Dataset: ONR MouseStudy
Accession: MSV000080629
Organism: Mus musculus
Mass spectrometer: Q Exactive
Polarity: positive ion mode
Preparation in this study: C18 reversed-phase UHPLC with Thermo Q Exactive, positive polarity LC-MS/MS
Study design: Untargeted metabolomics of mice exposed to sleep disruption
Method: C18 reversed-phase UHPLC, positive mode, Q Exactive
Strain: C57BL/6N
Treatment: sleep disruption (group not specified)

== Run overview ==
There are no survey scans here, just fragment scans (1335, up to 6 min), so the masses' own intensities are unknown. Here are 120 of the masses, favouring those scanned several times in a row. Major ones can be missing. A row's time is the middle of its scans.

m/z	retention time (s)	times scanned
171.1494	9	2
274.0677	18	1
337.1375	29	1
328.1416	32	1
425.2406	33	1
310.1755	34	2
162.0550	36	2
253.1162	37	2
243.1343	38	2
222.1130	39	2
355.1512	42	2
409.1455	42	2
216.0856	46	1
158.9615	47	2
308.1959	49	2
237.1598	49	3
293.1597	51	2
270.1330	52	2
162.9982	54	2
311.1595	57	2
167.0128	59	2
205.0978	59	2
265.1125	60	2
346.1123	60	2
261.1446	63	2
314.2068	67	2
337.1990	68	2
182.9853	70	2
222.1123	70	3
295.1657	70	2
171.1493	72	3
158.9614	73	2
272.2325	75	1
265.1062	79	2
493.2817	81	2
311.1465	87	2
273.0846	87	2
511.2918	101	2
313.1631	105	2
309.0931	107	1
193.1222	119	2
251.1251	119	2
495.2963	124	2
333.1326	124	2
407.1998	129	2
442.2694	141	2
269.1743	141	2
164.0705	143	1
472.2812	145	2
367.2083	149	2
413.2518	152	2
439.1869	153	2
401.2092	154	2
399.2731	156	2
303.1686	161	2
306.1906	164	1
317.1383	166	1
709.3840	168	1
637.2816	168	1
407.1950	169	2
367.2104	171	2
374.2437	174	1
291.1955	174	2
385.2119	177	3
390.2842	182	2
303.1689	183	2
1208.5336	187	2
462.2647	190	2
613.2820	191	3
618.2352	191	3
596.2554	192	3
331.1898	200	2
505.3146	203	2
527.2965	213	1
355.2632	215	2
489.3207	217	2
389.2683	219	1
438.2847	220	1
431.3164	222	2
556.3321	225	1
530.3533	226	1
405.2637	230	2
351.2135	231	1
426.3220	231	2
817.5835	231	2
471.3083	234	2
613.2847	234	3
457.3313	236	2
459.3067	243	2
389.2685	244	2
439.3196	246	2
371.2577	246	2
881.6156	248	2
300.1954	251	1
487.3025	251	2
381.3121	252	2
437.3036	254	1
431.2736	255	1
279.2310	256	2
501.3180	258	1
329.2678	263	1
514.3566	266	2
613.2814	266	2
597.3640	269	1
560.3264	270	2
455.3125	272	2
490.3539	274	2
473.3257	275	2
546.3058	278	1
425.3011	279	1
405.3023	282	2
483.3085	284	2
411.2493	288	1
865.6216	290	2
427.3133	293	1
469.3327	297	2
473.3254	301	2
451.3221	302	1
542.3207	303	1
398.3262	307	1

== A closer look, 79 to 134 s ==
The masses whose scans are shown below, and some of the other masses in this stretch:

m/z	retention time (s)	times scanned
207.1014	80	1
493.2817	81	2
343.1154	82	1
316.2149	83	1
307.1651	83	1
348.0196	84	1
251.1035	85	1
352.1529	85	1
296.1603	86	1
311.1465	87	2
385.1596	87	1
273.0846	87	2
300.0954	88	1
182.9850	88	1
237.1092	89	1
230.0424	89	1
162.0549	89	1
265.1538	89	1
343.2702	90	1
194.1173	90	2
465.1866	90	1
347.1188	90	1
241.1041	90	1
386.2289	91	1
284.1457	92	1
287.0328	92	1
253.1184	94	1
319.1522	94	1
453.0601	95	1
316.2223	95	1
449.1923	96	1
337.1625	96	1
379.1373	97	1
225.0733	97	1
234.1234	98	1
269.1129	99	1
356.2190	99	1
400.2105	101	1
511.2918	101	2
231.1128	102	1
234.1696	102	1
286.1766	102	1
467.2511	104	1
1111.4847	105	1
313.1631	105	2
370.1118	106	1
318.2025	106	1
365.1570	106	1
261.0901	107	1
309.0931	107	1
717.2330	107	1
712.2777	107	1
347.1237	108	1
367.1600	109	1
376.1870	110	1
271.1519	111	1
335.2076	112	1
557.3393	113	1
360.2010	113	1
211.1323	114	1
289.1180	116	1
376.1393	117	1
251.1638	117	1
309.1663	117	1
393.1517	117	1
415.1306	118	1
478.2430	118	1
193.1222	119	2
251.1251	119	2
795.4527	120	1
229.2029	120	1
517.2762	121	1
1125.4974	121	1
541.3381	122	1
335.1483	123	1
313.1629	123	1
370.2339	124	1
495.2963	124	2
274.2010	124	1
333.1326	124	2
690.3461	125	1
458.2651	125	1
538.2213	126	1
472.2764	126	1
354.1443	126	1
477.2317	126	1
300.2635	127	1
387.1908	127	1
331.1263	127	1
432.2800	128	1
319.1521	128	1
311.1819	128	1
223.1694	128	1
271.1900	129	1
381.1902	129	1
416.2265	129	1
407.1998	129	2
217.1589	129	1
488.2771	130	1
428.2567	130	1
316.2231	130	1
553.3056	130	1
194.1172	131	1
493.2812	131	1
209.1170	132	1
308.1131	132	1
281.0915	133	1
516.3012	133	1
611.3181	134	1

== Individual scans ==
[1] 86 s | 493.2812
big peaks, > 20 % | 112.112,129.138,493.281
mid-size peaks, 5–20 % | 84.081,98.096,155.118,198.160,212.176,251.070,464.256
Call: [M+H]+ of C28H36N4O4; a weak lead is O=C1CC2NCCCNCCCCN(CCCN1)C(=O)C1c3c(cccc32)OC1c1ccc(O)cc1 or something close to it. Confidence 0.51.
Peak formulas, by exact mass:
493.281 = C28H37N4O4+ (precursor)
464.256 = C27H34N3O4+ (loss of CH3N)
251.070 = C16H11O3+
212.176 = C11H22N3O+
198.160 = C10H20N3O+
155.118 = C8H15N2O+
129.138 = C7H17N2+
112.112 = C7H14N+
98.096 = C6H12N+
84.081 = C5H10N+

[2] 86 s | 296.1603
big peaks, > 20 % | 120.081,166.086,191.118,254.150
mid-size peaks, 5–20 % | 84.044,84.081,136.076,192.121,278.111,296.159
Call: Ion formula probably C14H22N3O4+. Confidence 0.66.
Candidates for C14H18N2O4 [M+NH4]+, with the chance of each:
2-(2-acetamidopropanoylamino)-3-phenylpropanoic acid, CC(=O)NC(C)C(=O)NC(Cc1ccccc1)C(=O)O 0.15
not listed 0.85
Peak formulas, by exact mass:
296.159 = C14H22N3O4+ (precursor)
254.150 = C12H20N3O3+ (loss of C2H2O)
191.118 = C11H15N2O+
166.086 = C9H12NO2+
136.076 = C8H10NO+
120.081 = C8H10N+
84.081 = C5H10N+
84.044 = C4H6NO+

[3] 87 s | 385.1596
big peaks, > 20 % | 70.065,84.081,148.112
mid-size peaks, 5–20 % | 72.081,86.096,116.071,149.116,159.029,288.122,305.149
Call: Low-mass fragments fit 148.112 C10H14N+, 116.071 C5H10NO2+, 86.096 C5H12N+, 84.081 C5H10N+, 72.081 C4H10N+, 70.065 C4H8N+. Commonly read as 86.096 (leucine or isoleucine immonium), 84.081 (lysine or pipecolate immonium), 70.065 (proline immonium), though other structures fit.

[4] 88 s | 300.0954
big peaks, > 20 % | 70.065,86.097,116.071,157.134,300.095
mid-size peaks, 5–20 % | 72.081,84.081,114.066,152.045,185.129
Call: Low-mass fragments fit 152.045 C6H6N3O2+, 116.071 C5H10NO2+, 86.097 C5H12N+, 84.081 C5H10N+, 72.081 C4H10N+, 70.065 C4H8N+. Commonly read as 86.097 (leucine or isoleucine immonium), 84.081 (lysine or pipecolate immonium), 70.065 (proline immonium), though other structures fit.

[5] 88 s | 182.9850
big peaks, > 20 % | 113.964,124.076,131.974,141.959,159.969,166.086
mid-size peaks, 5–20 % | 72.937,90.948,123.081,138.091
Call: Likely inorganic or metal-containing ion. Confidence 0.80.

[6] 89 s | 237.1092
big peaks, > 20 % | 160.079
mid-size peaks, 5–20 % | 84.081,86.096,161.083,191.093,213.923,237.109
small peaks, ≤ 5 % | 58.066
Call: Formula candidates: C9H21N2OS2+ 0.16. Low-mass fragments fit 86.096 C5H12N+.

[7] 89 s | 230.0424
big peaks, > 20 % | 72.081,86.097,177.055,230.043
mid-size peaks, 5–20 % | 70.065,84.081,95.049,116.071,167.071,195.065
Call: Composition C10H9NNaO4+; not identified further. Another ion of the same compound would help confirm this.

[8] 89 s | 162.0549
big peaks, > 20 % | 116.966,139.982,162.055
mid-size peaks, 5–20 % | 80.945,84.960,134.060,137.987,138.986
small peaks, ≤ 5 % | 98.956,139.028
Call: Composition C9H8NO2+; not identified further. May be an in-source fragment. Some main peaks are unassigned, so the spectrum may be mixed.

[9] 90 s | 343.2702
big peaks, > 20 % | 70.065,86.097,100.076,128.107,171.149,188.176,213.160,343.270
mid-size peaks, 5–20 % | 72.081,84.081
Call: Likely formula C17H34N4O3 ([M+H]+, ion C17H35N4O3+). Confidence 0.78.
Peak formulas, by exact mass:
343.270 = C17H35N4O3+ (precursor)
213.160 = C11H21N2O2+
188.176 = C9H22N3O+
171.149 = C9H19N2O+
128.107 = C7H14NO+
100.076 = C5H10NO+
86.097 = C5H12N+
84.081 = C5H10N+
72.081 = C4H10N+
70.065 = C4H8N+

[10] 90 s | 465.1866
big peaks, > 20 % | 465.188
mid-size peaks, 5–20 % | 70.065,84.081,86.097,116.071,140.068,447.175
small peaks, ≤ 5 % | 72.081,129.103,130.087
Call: Low-mass fragments fit 130.087 C6H12NO2+, 129.103 C6H13N2O+, 116.071 C5H10NO2+, 86.097 C5H12N+, 84.081 C5H10N+, 72.081 C4H10N+, 70.065 C4H8N+. Commonly read as 86.097 (leucine or isoleucine immonium), 84.081 (lysine or pipecolate immonium), 70.065 (proline immonium), though other structures fit.

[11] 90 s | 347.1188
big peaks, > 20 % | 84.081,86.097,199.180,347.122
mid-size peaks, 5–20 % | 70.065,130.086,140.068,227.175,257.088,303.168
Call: Formula candidates: C12H19N4O8+ 0.10. Low-mass fragments fit 130.086 C6H12NO2+, 86.097 C5H12N+, 84.081 C5H10N+, 70.065 C4H8N+. Commonly read as 86.097 (leucine or isoleucine immonium), 84.081 (lysine or pipecolate immonium), 70.065 (proline immonium), though other structures fit.

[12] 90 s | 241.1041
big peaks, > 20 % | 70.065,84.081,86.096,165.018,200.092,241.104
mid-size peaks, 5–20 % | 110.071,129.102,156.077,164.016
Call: Low-mass fragments fit 110.071 C5H8N3+, 86.096 C5H12N+. Commonly read as 110.071 (histidine immonium), 86.096 (leucine or isoleucine immonium), though other structures fit.

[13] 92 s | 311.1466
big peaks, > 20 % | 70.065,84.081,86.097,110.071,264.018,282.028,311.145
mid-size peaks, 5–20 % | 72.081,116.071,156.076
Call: Ion formula probably C12H19N6O4+. This spectrum alone may not be enough to confirm it. Confidence 0.59.
Peak formulas, by exact mass:
311.145 = C12H19N6O4+ (precursor)
156.076 = C6H10N3O2+
116.071 = C5H10NO2+
110.071 = C5H8N3+
86.097 = C5H12N+
84.081 = C5H10N+
72.081 = C4H10N+
70.065 = C4H8N+

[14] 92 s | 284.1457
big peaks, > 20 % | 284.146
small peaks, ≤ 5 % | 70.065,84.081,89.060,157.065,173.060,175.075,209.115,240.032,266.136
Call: Likely formula C12H23NO5 ([M+Na]+, ion C12H23NNaO5+). Confidence 0.77. Likely class: Carboxylic acids and derivatives.
Peak formulas, by exact mass:
284.146 = C12H23NNaO5+ (precursor)
266.136 = C12H21NNaO4+ (loss of H2O)
209.115 = C10H18NaO3+ (loss of C2H5NO2)
175.075 = C11H11O2+
157.065 = C11H9O+
89.060 = C4H9O2+
84.081 = C5H10N+
70.065 = C4H8N+

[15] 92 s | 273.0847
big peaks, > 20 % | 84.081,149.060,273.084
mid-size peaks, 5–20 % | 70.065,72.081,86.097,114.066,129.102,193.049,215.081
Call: Ion formula probably C12H14N2NaO4+. Another ion of the same compound would help confirm this. Confidence 0.63.
Peak formulas, by exact mass:
273.084 = C12H14N2NaO4+ (precursor)
215.081 = C12H11N2O2+
193.049 = C10H9O4+ (loss of C2H5N2Na)
149.060 = C9H9O2+
84.081 = C5H10N+
72.081 = C4H10N+
70.065 = C4H8N+

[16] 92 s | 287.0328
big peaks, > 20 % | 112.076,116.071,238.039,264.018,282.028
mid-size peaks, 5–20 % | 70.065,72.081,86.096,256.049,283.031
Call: Low-mass fragments fit 86.096 C5H12N+, 72.081 C4H10N+, 70.065 C4H8N+. Commonly read as 70.065 (proline immonium), though other structures fit.

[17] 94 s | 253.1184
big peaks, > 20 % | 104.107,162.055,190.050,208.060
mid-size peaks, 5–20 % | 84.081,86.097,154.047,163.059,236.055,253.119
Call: Likely formula C12H13NO4 ([M+NH4]+, ion C12H17N2O4+). Confidence 0.85.
Peak formulas, by exact mass:
253.119 = C12H17N2O4+ (precursor)
208.060 = C10H10NO4+ (loss of C2H7N)
190.050 = C10H8NO3+
162.055 = C9H8NO2+ (loss of C3H9NO2)
86.097 = C5H12N+
84.081 = C5H10N+

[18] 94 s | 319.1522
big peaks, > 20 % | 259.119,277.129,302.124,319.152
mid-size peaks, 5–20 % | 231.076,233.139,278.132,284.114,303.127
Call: Ion formula probably C14H19N6O3+. Confidence 0.77.
Peak formulas, by exact mass:
319.152 = C14H19N6O3+ (precursor)
302.124 = C14H16N5O3+ (loss of NH3)
284.114 = C14H14N5O2+ (loss of H2O + NH3)
277.129 = C13H17N4O3+ (loss of CH2N2)
259.119 = C13H15N4O2+ (loss of CH4N2O)
233.139 = C12H17N4O+ (loss of C2H2N2O2)
231.076 = C12H11N2O3+ (loss of C2H8N4)

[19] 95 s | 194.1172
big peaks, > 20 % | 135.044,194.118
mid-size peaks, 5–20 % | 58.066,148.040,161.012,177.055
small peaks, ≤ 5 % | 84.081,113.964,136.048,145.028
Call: Likely formula C11H15NO2 ([M+H]+, ion C11H16NO2+). Confidence 0.80.
Peak formulas, by exact mass:
194.118 = C11H16NO2+ (precursor)
135.044 = C8H7O2+ (loss of C3H9N)
84.081 = C5H10N+
58.066 = C3H8N+

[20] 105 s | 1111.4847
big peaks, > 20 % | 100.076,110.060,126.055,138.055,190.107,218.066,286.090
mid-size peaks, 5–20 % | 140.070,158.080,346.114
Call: Ion formula probably C44H72N12NaO20+. Another ion of the same compound would help confirm this. Confidence 0.67.
Peak formulas, by exact mass:
158.080 = C7H12NO3+
140.070 = C7H10NO2+
138.055 = C7H8NO2+
126.055 = C6H8NO2+
110.060 = C6H8NO+
100.076 = C5H10NO+

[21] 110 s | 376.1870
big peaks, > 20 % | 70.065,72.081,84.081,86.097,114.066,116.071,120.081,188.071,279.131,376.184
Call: Likely formula C19H25N3O5 ([M+H]+, ion C19H26N3O5+). Confidence 0.74.
Peak formulas, by exact mass:
376.184 = C19H26N3O5+ (precursor)
188.071 = C11H10NO2+
120.081 = C8H10N+
116.071 = C5H10NO2+
114.066 = C4H8N3O+
86.097 = C5H12N+
84.081 = C5H10N+
72.081 = C4H10N+
70.065 = C4H8N+

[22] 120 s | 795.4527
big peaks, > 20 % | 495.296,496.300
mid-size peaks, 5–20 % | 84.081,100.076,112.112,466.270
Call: Low-mass fragments fit 112.112 C7H14N+, 84.081 C5H10N+.

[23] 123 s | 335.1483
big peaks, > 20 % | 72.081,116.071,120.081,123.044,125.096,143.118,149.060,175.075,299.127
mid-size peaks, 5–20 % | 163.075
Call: Neutral losses: 2 H2O to 299.127. Low-mass fragments fit 143.118 C7H15N2O+, 120.081 C8H10N+, 116.071 C5H10NO2+, 72.081 C4H10N+. Commonly read as 120.081 (phenylalanine immonium), though other structures fit.

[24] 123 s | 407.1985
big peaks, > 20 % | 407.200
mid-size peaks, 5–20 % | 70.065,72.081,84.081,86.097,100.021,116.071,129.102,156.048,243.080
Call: Formula candidates: C21H31N2O4S+ 0.20. Low-mass fragments fit 129.102 C6H13N2O+, 116.071 C5H10NO2+, 86.097 C5H12N+, 84.081 C5H10N+, 72.081 C4H10N+, 70.065 C4H8N+. Commonly read as 86.097 (leucine or isoleucine immonium), 84.081 (lysine or pipecolate immonium), 70.065 (proline immonium), though other structures fit.

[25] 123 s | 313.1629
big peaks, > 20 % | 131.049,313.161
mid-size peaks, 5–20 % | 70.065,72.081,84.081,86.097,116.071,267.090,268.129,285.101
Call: Low-mass fragments fit 116.071 C5H10NO2+, 86.097 C5H12N+, 84.081 C5H10N+, 72.081 C4H10N+, 70.065 C4H8N+. Commonly read as 86.097 (leucine or isoleucine immonium), 84.081 (lysine or pipecolate immonium), 70.065 (proline immonium), though other structures fit.

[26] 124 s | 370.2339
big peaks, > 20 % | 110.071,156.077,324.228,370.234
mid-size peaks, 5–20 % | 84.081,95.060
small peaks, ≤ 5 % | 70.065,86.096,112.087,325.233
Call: Ion formula probably C18H32N3O5+. Confidence 0.84. Likely class: Carboxylic acids and derivatives.
Peak formulas, by exact mass:
370.234 = C18H32N3O5+ (precursor)
324.228 = C17H30N3O3+ (loss of CH2O2)
156.077 = C6H10N3O2+
112.087 = C5H10N3+
110.071 = C5H8N3+
95.060 = C5H7N2+
86.096 = C5H12N+
84.081 = C5H10N+
70.065 = C4H8N+

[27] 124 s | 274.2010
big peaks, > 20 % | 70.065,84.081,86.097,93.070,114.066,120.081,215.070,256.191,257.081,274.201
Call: Likely formula C14H27NO4 ([M+H]+, ion C14H28NO4+). Confidence 0.73.
Peak formulas, by exact mass:
274.201 = C14H28NO4+ (precursor)
256.191 = C14H26NO3+ (loss of H2O)
120.081 = C8H10N+
93.070 = C7H9+
86.097 = C5H12N+
84.081 = C5H10N+
70.065 = C4H8N+

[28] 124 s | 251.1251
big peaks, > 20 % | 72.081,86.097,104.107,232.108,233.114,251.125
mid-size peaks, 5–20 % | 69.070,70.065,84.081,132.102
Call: Neutral losses: H2O to 233.114. Low-mass fragments fit 132.102 C6H14NO2+, 104.107 C5H14NO+, 86.097 C5H12N+, 84.081 C5H10N+, 72.081 C4H10N+, 70.065 C4H8N+, 69.070 C5H9+. Commonly read as 104.107 (choline), 86.097 (leucine or isoleucine immonium), 70.065 (proline immonium), though other structures fit.

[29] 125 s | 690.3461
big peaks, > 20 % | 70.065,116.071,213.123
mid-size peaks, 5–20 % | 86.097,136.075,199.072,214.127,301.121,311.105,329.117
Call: Low-mass fragments fit 116.071 C5H10NO2+, 86.097 C5H12N+, 70.065 C4H8N+. Commonly read as 70.065 (proline immonium), though other structures fit.

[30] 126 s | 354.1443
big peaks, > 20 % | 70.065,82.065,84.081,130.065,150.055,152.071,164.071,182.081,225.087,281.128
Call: Tentatively Cc1ncc(CO)c(C2NC(C(=O)O)Cc3c2[nH]c2ccccc32)c1O (C19H19N3O4, [M+H]+). Confidence 0.51.
Candidates for C19H19N3O4 [M+H]+, with the chance of each:
Cc1ncc(CO)c(C2NC(C(=O)O)Cc3c2[nH]c2ccccc32)c1O 0.51
not listed 0.49
Peak formulas, by exact mass:
281.128 = C17H17N2O2+ (loss of C2H3NO2)
225.087 = C10H13N2O4+
182.081 = C9H12NO3+
164.071 = C9H10NO2+
152.071 = C8H10NO2+
150.055 = C8H8NO2+
130.065 = C9H8N+
84.081 = C5H10N+
82.065 = C5H8N+
70.065 = C4H8N+

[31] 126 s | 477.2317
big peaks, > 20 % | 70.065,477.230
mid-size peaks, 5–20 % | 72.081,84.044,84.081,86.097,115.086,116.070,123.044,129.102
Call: Low-mass fragments fit 116.070 C5H10NO2+, 115.086 C5H11N2O+, 86.097 C5H12N+, 84.081 C5H10N+, 84.044 C4H6NO+, 72.081 C4H10N+, 70.065 C4H8N+. Commonly read as 86.097 (leucine or isoleucine immonium), 84.081 (lysine or pipecolate immonium), 84.044 (glutamate or glutamine fragment), though other structures fit.

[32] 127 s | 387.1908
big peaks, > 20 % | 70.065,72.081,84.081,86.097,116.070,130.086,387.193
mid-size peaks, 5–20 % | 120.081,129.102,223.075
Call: Ion formula probably C21H27N2O5+. Confidence 0.53.
Peak formulas, by exact mass:
387.193 = C21H27N2O5+ (precursor)
223.075 = C15H11O2+
130.086 = C6H12NO2+
129.102 = C6H13N2O+
120.081 = C8H10N+
116.070 = C5H10NO2+
86.097 = C5H12N+
84.081 = C5H10N+
72.081 = C4H10N+
70.065 = C4H8N+

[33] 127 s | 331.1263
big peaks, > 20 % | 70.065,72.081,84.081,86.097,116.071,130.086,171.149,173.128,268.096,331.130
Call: Low-mass fragments fit 116.071 C5H10NO2+, 86.097 C5H12N+, 84.081 C5H10N+, 72.081 C4H10N+, 70.065 C4H8N+. Commonly read as 86.097 (leucine or isoleucine immonium), 84.081 (lysine or pipecolate immonium), 70.065 (proline immonium), though other structures fit.

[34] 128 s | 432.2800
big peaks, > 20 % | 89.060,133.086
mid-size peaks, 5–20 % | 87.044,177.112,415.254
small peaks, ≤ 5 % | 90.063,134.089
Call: [M+NH4]+ of C18H38O10, probably Nonaethylene glycol, OCCOCCOCCOCCOCCOCCOCCOCCOCCO. Confidence 0.88. Likely class: Organooxygen compounds.
Candidates for C18H38O10 [M+NH4]+, with the chance of each:
Nonaethylene glycol, OCCOCCOCCOCCOCCOCCOCCOCCOCCO 0.88
not listed 0.12
Peak formulas, by exact mass:
415.254 = C18H39O10+ (loss of NH3)
177.112 = C8H17O4+
89.060 = C4H9O2+
87.044 = C4H7O2+

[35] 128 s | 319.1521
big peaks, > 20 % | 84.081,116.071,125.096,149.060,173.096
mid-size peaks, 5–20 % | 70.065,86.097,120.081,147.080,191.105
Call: Low-mass fragments fit 125.096 C8H13O+, 120.081 C8H10N+, 116.071 C5H10NO2+, 86.097 C5H12N+, 84.081 C5H10N+, 70.065 C4H8N+. Commonly read as 86.097 (leucine or isoleucine immonium), 84.081 (lysine or pipecolate immonium), though other structures fit.

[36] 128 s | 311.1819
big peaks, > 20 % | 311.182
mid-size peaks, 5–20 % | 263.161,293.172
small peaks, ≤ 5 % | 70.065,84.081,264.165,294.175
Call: Ion formula probably C15H28NaO5+. Confidence 0.58.
Peak formulas, by exact mass:
311.182 = C15H28NaO5+ (precursor)
293.172 = C15H26NaO4+ (loss of H2O)
263.161 = C14H24NaO3+ (loss of CH4O2)

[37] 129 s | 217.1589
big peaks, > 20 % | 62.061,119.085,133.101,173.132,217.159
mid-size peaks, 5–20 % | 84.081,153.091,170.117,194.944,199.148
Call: Neutral losses: H2O to 199.148. Low-mass fragments fit 173.132 C13H17+, 119.085 C9H11+.

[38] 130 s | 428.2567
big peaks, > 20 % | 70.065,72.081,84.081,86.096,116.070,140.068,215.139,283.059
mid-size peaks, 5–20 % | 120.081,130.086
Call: Low-mass fragments fit 130.086 C6H12NO2+, 120.081 C8H10N+, 116.070 C5H10NO2+, 86.096 C5H12N+, 84.081 C5H10N+, 72.081 C4H10N+, 70.065 C4H8N+. Commonly read as 84.081 (lysine or pipecolate immonium), 70.065 (proline immonium), though other structures fit.

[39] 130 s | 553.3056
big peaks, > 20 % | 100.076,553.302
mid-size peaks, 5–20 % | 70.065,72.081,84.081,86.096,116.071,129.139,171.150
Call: Low-mass fragments fit 171.150 C9H19N2O+, 129.139 C7H17N2+, 116.071 C5H10NO2+, 86.096 C5H12N+, 84.081 C5H10N+, 72.081 C4H10N+, 70.065 C4H8N+. Commonly read as 70.065 (proline immonium), though other structures fit.

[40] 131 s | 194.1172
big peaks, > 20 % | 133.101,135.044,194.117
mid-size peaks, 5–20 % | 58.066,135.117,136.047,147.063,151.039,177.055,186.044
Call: Likely formula C11H15NO2 ([M+H]+, ion C11H16NO2+). Confidence 0.79.
Peak formulas, by exact mass:
194.117 = C11H16NO2+ (precursor)
135.117 = C10H15+ (loss of CHNO2)
135.044 = C8H7O2+ (loss of C3H9N)
58.066 = C3H8N+

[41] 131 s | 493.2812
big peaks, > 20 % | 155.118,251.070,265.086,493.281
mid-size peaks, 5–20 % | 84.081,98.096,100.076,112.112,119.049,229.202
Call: [M+H]+ of C28H36N4O4; a weak lead is O=C1C2c3cc(ccc3OC2c2ccc(O)cc2)C2CC(O)=NCCCN1CCCCNCCCN2 or something close to it. Confidence 0.51.
Candidates for C28H36N4O4 [M+H]+, with the chance of each:
O=C1C2c3cc(ccc3OC2c2ccc(O)cc2)C2CC(O)=NCCCN1CCCCNCCCN2 0.35
O=C1CC2NCCCNCCCCN(CCCN1)C(=O)C=Cc1ccc(O)c(c1)Oc1ccc2cc1 0.12
O=C1CC2NCCCNCCCCN(CCCN1)C(=O)C1c3c(cccc32)OC1c1ccc(O)cc1 0.11
O=C1CC2NCCCCNCCCN(CCCN1)C(=O)C1c3cc2ccc3OC1c1ccc(O)cc1 0.06
not listed 0.36
Peak formulas, by exact mass:
493.281 = C28H37N4O4+ (precursor)
265.086 = C17H13O3+
251.070 = C16H11O3+
229.202 = C11H25N4O+
155.118 = C8H15N2O+
119.049 = C8H7O+
112.112 = C7H14N+
100.076 = C5H10NO+
98.096 = C6H12N+
84.081 = C5H10N+

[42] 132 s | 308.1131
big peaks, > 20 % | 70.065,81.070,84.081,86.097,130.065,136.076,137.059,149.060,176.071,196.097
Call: Likely formula C15H17NO6 ([M+H]+, ion C15H18NO6+). Confidence 0.91.
Peak formulas, by exact mass:
196.097 = C10H14NO3+
176.071 = C10H10NO2+
149.060 = C9H9O2+
137.059 = C8H9O2+
136.076 = C8H10NO+
130.065 = C9H8N+
86.097 = C5H12N+
84.081 = C5H10N+
81.070 = C6H9+
70.065 = C4H8N+

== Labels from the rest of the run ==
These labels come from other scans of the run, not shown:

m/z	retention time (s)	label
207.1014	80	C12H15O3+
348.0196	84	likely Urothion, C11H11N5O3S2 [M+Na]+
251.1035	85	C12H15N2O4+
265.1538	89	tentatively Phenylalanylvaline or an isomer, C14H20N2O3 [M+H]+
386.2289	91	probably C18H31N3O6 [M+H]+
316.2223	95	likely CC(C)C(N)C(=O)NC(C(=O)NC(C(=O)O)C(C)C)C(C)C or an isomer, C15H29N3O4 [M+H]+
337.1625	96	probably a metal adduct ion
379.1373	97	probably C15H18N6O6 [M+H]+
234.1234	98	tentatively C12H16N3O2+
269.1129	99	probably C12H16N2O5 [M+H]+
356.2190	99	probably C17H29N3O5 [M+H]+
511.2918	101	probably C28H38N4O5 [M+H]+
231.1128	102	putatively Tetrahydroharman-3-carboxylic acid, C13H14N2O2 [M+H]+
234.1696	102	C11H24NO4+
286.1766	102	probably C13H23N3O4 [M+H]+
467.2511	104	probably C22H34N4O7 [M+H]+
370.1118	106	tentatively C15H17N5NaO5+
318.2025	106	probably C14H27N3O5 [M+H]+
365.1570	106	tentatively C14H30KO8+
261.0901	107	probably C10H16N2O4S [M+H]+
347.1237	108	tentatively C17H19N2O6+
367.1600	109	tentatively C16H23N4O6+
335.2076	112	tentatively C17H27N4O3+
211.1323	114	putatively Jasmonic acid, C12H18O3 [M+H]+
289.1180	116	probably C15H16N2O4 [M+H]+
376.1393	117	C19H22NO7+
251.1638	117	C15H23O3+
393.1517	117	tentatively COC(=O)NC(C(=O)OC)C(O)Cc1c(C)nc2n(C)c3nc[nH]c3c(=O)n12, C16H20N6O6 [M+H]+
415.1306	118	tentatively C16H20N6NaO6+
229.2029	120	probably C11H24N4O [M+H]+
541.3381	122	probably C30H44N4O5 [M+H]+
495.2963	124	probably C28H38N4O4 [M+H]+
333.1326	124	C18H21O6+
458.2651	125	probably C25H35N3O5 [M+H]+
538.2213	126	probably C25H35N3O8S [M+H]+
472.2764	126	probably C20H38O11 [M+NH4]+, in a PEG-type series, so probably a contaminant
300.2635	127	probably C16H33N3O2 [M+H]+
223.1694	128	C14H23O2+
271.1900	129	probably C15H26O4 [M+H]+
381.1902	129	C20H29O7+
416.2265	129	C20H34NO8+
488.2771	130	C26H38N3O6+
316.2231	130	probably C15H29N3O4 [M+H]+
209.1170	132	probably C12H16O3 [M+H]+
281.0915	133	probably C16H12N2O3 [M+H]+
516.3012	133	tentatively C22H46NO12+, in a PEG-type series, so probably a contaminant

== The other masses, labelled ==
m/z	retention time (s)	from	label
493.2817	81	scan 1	tentatively O=C1CC2NCCCNCCCCN(CCCN1)C(=O)C1c3c(cccc32)OC1c1ccc(O)cc1 or an isomer, C28H36N4O4 [M+H]+
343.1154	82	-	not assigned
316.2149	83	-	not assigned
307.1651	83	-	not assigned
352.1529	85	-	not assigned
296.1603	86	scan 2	tentatively C14H22N3O4+
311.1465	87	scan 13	tentatively C12H19N6O4+
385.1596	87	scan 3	not assigned
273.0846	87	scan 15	tentatively C12H14N2NaO4+
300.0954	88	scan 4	not assigned
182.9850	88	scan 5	probably an inorganic or metal-containing ion
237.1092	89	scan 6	not assigned
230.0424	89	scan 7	probably C10H9NNaO4+
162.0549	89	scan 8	probably C9H8NO2+ (the spectrum may be mixed)
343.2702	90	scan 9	probably C17H34N4O3 [M+H]+
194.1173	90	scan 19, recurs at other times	probably C11H15NO2 [M+H]+ (perhaps background, or a peak's tail)
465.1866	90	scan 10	not assigned
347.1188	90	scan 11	not assigned
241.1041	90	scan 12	not assigned
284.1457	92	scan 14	probably C12H23NO5 [M+Na]+
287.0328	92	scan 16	not assigned
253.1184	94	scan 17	probably C12H13NO4 [M+NH4]+
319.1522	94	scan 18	tentatively C14H19N6O3+
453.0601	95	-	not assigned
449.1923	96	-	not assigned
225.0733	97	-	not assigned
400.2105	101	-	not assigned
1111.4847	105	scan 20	tentatively C44H72N12NaO20+
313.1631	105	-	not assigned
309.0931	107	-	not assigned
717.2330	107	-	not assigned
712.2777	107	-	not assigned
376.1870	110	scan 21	probably C19H25N3O5 [M+H]+
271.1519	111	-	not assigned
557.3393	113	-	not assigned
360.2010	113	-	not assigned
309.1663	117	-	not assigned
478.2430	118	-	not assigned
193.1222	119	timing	probably [M+H-H2O]+ of the molecule that gives 211.1323 (putatively Jasmonic acid)
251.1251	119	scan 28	not assigned
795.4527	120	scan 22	not assigned
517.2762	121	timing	probably [M+Na]+ of the molecule that gives 495.2963 (C28H38N4O4)
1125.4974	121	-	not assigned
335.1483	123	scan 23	not assigned
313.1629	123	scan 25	not assigned
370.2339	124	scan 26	tentatively C18H32N3O5+
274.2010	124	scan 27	probably C14H27NO4 [M+H]+
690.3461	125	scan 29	not assigned
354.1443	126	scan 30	tentatively Cc1ncc(CO)c(C2NC(C(=O)O)Cc3c2[nH]c2ccccc32)c1O, C19H19N3O4 [M+H]+
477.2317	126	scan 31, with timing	probably [M+Na]+ of the molecule that gives 472.2764 (C20H38O11), in a PEG-type series, so probably a contaminant
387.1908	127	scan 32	tentatively C21H27N2O5+
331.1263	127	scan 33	not assigned
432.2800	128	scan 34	likely Nonaethylene glycol, C18H38O10 [M+NH4]+, usually a lab contaminant
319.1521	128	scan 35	not assigned
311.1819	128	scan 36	tentatively C15H28NaO5+
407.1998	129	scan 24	not assigned
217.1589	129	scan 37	not assigned
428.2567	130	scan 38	not assigned
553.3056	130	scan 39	not assigned
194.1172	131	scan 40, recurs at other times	probably C11H15NO2 [M+H]+ (perhaps background, or a peak's tail)
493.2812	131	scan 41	tentatively O=C1C2c3cc(ccc3OC2c2ccc(O)cc2)C2CC(O)=NCCCN1CCCCNCCCN2 or an isomer, C28H36N4O4 [M+H]+
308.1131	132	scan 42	probably C15H17NO6 [M+H]+
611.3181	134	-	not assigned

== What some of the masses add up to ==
- At 114 s, 2 masses probably come from one molecule, putatively Jasmonic acid (C12H18O3): 211.1323 [M+H]+ and 193.1222 [M+H-H2O]+.
- At 124 s, 2 masses probably come from one molecule, C28H38N4O4: 495.2963 [M+H]+ and 517.2762 [M+Na]+.
- At 126 s, 2 masses probably come from one molecule, C20H38O11, in a PEG-type series, so probably a contaminant: 472.2764 [M+NH4]+ and 477.2317 [M+Na]+.